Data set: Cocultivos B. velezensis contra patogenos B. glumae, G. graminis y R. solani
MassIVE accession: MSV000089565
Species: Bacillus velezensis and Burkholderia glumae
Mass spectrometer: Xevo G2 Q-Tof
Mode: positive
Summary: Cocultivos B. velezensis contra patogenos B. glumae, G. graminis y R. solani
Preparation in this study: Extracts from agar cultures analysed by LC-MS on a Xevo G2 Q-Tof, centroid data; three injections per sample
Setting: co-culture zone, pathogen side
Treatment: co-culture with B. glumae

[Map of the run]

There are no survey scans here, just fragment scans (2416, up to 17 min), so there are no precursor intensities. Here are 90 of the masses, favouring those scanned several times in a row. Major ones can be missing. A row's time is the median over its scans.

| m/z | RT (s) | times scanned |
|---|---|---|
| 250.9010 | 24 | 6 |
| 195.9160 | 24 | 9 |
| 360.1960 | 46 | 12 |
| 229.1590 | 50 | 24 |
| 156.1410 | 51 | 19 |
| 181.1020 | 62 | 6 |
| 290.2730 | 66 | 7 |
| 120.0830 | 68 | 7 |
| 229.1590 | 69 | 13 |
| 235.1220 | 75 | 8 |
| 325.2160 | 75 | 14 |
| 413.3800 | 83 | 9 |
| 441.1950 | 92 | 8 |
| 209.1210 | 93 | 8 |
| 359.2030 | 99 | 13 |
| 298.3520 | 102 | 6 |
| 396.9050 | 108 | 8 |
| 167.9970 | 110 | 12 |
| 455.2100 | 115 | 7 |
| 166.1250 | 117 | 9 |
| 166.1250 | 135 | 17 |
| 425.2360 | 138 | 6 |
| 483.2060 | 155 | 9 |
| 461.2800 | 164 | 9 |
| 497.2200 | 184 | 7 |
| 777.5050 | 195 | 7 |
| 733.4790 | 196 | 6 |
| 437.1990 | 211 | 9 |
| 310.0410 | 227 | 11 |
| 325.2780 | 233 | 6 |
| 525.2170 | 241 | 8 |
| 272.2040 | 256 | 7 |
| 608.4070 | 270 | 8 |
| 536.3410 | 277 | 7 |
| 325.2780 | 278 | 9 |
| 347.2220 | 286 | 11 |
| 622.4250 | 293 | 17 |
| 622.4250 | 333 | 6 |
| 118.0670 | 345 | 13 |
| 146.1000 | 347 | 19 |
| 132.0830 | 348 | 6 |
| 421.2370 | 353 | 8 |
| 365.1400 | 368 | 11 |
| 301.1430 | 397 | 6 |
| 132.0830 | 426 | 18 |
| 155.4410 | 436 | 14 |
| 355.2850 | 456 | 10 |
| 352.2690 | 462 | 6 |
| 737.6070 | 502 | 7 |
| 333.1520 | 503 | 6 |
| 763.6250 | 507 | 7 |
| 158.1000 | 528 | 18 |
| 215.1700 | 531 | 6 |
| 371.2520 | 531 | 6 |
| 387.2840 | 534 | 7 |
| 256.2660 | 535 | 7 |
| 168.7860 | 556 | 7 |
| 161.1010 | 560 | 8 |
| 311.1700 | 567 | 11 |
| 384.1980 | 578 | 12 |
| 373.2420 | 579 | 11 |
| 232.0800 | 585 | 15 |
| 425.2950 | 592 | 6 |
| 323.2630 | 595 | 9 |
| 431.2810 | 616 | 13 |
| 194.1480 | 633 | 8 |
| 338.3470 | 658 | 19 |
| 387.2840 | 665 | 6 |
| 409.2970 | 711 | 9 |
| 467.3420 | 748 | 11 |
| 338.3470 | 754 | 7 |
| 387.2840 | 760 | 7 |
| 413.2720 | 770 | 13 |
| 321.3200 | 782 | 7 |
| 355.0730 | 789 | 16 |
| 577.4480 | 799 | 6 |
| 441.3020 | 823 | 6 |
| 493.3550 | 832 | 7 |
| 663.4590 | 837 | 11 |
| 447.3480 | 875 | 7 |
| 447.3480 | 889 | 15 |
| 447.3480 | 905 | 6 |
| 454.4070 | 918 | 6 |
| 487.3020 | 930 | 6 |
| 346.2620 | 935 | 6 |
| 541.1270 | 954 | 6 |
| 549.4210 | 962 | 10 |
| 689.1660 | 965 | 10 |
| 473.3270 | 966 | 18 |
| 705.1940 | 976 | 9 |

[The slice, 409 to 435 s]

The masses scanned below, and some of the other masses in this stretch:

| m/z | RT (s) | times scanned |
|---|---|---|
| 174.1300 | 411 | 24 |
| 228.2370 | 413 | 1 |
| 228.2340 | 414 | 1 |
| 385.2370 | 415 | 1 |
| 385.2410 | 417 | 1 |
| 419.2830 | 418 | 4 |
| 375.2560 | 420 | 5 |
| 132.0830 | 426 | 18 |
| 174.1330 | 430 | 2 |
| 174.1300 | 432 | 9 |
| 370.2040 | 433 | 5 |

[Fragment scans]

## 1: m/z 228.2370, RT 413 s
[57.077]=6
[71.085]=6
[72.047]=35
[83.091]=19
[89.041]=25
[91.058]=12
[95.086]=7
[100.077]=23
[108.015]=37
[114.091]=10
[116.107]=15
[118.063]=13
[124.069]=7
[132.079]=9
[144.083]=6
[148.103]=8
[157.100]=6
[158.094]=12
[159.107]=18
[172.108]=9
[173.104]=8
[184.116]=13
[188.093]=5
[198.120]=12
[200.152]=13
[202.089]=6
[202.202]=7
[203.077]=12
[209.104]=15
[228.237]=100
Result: No annotation.

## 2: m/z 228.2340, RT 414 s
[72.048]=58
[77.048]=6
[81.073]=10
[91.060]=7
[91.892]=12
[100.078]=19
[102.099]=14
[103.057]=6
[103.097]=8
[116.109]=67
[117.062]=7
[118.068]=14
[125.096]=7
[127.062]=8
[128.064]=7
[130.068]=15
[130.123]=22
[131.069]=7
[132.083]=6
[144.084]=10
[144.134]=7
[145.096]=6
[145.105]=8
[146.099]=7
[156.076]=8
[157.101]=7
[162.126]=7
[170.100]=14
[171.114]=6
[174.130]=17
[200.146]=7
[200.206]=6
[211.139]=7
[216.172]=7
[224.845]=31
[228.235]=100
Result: Best ion formula, uncertain: C14H30NO+. Some main peaks are unassigned, so the spectrum may be mixed.

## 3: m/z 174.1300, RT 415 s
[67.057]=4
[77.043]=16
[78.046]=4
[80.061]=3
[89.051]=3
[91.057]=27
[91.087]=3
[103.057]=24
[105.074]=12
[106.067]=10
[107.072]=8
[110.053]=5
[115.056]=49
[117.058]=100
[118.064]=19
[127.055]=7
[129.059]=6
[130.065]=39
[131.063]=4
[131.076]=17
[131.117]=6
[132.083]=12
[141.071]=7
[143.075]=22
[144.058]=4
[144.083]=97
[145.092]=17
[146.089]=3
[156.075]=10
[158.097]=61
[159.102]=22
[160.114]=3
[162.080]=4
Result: Best ion formula, uncertain: C12H16N+. This scan alone may not settle the call.

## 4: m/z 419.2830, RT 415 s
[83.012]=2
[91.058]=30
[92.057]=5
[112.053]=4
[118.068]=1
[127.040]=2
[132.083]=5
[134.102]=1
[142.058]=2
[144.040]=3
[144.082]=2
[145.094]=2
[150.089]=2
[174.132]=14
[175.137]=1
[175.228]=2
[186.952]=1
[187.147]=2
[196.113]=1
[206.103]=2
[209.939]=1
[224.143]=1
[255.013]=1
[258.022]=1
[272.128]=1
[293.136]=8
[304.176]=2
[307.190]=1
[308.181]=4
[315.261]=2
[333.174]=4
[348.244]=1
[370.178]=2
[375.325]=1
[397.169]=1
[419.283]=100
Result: Best ion formula, uncertain: C25H39O5+. This scan alone may not settle the call.

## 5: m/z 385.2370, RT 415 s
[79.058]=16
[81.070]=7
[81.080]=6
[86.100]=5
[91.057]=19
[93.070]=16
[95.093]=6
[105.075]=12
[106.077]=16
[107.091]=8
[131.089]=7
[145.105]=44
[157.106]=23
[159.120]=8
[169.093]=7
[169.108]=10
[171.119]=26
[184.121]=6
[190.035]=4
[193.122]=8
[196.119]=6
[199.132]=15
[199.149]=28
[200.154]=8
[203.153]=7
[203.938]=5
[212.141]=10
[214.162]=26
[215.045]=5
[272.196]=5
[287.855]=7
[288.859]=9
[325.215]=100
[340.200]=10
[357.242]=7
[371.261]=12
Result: Best ion formula, uncertain: C22H34NaO4+.

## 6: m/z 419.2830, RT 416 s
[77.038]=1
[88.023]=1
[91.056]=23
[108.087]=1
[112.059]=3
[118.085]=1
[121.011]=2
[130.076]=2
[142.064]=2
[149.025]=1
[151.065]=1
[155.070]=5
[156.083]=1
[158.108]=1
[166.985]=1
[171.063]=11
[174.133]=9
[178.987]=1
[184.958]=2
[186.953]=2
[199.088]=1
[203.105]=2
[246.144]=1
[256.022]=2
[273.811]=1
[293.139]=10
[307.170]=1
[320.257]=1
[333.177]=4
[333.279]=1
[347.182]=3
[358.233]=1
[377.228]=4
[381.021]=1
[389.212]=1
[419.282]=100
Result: Best ion formula, uncertain: C25H39O5+. This scan alone may not settle the call.

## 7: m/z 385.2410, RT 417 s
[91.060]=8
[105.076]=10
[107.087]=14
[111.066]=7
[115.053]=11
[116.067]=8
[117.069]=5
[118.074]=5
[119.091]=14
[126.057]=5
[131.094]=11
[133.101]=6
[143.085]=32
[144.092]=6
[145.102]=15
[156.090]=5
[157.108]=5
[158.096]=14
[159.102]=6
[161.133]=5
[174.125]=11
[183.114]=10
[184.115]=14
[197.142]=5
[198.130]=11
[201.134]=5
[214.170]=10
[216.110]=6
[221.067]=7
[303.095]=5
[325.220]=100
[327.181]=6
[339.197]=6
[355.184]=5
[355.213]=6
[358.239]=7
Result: Best ion formula, uncertain: C24H33O4+.

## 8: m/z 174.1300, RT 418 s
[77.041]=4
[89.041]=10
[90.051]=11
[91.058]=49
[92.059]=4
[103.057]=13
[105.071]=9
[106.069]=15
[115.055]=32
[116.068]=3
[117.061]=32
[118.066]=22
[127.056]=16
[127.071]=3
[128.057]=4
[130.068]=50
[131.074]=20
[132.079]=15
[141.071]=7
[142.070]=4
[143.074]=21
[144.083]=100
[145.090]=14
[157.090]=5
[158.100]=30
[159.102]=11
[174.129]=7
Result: Best ion formula, uncertain: C12H16N+. This scan alone may not settle the call. Some main peaks are unassigned, so the spectrum may be mixed.

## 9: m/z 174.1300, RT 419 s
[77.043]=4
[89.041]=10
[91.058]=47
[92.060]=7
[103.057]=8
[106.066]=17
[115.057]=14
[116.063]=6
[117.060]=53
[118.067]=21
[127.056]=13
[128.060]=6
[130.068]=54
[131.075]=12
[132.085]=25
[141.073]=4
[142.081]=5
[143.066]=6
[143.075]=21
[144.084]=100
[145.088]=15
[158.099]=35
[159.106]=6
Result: Best ion formula, uncertain: C12H16N+. This scan alone may not settle the call. Some main peaks are unassigned, so the spectrum may be mixed.

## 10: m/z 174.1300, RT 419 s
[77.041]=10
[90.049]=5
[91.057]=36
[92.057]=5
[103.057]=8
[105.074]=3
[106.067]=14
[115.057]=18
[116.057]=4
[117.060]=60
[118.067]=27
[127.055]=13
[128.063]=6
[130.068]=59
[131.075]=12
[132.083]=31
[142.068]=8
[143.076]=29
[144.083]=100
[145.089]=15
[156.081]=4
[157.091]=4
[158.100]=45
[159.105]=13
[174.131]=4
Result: Best ion formula, uncertain: C12H16N+. This scan alone may not settle the call. Some main peaks are unassigned, so the spectrum may be mixed.

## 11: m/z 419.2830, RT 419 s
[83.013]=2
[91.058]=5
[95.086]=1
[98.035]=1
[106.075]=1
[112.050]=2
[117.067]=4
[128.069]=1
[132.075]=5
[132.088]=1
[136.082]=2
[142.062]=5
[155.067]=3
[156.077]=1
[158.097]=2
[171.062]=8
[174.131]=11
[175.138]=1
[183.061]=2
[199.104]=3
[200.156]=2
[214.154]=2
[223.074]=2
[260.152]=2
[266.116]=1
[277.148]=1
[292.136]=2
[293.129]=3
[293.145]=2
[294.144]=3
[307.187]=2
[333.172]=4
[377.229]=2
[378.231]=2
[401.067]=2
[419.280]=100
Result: Best ion formula, uncertain: C25H39O5+. This scan alone may not settle the call.

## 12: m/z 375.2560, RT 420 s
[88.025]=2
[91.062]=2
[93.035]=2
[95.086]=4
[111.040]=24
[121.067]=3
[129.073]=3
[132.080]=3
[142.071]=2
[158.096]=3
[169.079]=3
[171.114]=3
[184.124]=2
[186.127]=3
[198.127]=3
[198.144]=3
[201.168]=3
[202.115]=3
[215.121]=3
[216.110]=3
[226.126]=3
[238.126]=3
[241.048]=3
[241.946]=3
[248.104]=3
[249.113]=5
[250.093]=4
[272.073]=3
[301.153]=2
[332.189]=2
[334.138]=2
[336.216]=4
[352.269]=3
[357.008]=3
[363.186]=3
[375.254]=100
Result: Best ion formula, uncertain: C23H35O4+.

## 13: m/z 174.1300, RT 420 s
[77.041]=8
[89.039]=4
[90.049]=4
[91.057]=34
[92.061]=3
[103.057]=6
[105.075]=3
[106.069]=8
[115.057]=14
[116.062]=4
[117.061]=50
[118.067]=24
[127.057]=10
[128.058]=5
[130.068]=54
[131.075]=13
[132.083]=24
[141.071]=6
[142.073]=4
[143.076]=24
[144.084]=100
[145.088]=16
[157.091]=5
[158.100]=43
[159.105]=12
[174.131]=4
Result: Losses from the precursor: C3H6 to 132.083.

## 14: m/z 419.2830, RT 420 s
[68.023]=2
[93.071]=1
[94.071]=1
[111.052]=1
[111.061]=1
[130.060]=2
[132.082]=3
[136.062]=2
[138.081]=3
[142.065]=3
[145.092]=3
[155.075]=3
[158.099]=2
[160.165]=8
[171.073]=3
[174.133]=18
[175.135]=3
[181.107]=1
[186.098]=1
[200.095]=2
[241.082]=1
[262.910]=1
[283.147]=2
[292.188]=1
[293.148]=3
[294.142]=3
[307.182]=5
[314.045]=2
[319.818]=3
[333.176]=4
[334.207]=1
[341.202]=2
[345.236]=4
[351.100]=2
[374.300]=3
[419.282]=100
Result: Best ion formula, uncertain: C25H39O5+. This scan alone may not settle the call.

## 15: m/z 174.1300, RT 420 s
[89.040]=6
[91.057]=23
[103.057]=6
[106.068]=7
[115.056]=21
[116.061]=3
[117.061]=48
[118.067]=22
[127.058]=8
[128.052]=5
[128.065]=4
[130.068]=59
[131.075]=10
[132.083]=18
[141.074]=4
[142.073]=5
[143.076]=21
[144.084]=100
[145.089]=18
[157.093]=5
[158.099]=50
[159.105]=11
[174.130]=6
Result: Losses from the precursor: C3H6 to 132.083, C4H8 to 118.067, C3H9N to 115.056. Fragments with one fitting formula: 89.040 C7H5+.

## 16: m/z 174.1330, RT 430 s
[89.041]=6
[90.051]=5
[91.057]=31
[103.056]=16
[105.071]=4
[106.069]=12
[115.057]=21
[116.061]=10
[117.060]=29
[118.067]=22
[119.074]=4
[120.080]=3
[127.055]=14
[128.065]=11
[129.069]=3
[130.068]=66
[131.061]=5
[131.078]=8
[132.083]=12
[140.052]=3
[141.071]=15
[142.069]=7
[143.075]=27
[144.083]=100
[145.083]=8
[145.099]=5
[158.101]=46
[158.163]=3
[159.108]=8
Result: Losses from the precursor: C5H8 to 106.069.

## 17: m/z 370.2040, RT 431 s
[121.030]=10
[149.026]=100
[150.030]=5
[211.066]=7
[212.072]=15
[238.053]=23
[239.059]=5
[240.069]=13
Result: Composition C22H28NO4+; not identified further.
Annotated peaks:
212.072 C13H10NO2+
121.030 C7H5O2+

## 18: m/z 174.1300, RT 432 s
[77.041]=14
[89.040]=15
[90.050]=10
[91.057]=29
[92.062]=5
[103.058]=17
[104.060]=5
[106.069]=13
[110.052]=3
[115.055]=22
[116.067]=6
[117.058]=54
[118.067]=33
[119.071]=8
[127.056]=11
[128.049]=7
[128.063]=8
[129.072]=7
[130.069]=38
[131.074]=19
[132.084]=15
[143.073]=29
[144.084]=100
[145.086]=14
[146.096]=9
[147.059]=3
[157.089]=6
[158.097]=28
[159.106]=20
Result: Losses from the precursor: C4H8 to 118.067, C3H9N to 115.055. Fragments with one fitting formula: 158.097 C11H12N+, 115.055 C9H7+.

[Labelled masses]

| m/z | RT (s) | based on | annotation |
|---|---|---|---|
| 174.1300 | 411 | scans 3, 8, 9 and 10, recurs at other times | tentatively C12H16N+ (perhaps background, or a peak's tail) |
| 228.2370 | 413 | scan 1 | unknown |
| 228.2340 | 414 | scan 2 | tentatively C14H30NO+ (the spectrum may be mixed) |
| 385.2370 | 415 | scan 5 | tentatively C22H34NaO4+ |
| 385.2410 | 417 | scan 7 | tentatively C24H33O4+ |
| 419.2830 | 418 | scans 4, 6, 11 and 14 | tentatively C25H39O5+ |
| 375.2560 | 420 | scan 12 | tentatively C23H35O4+ |
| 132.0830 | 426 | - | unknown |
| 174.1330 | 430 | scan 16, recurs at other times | unknown (perhaps background, or a peak's tail) |
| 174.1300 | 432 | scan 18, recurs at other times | unknown (perhaps background, or a peak's tail) |
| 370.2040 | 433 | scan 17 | C22H28NO4+ |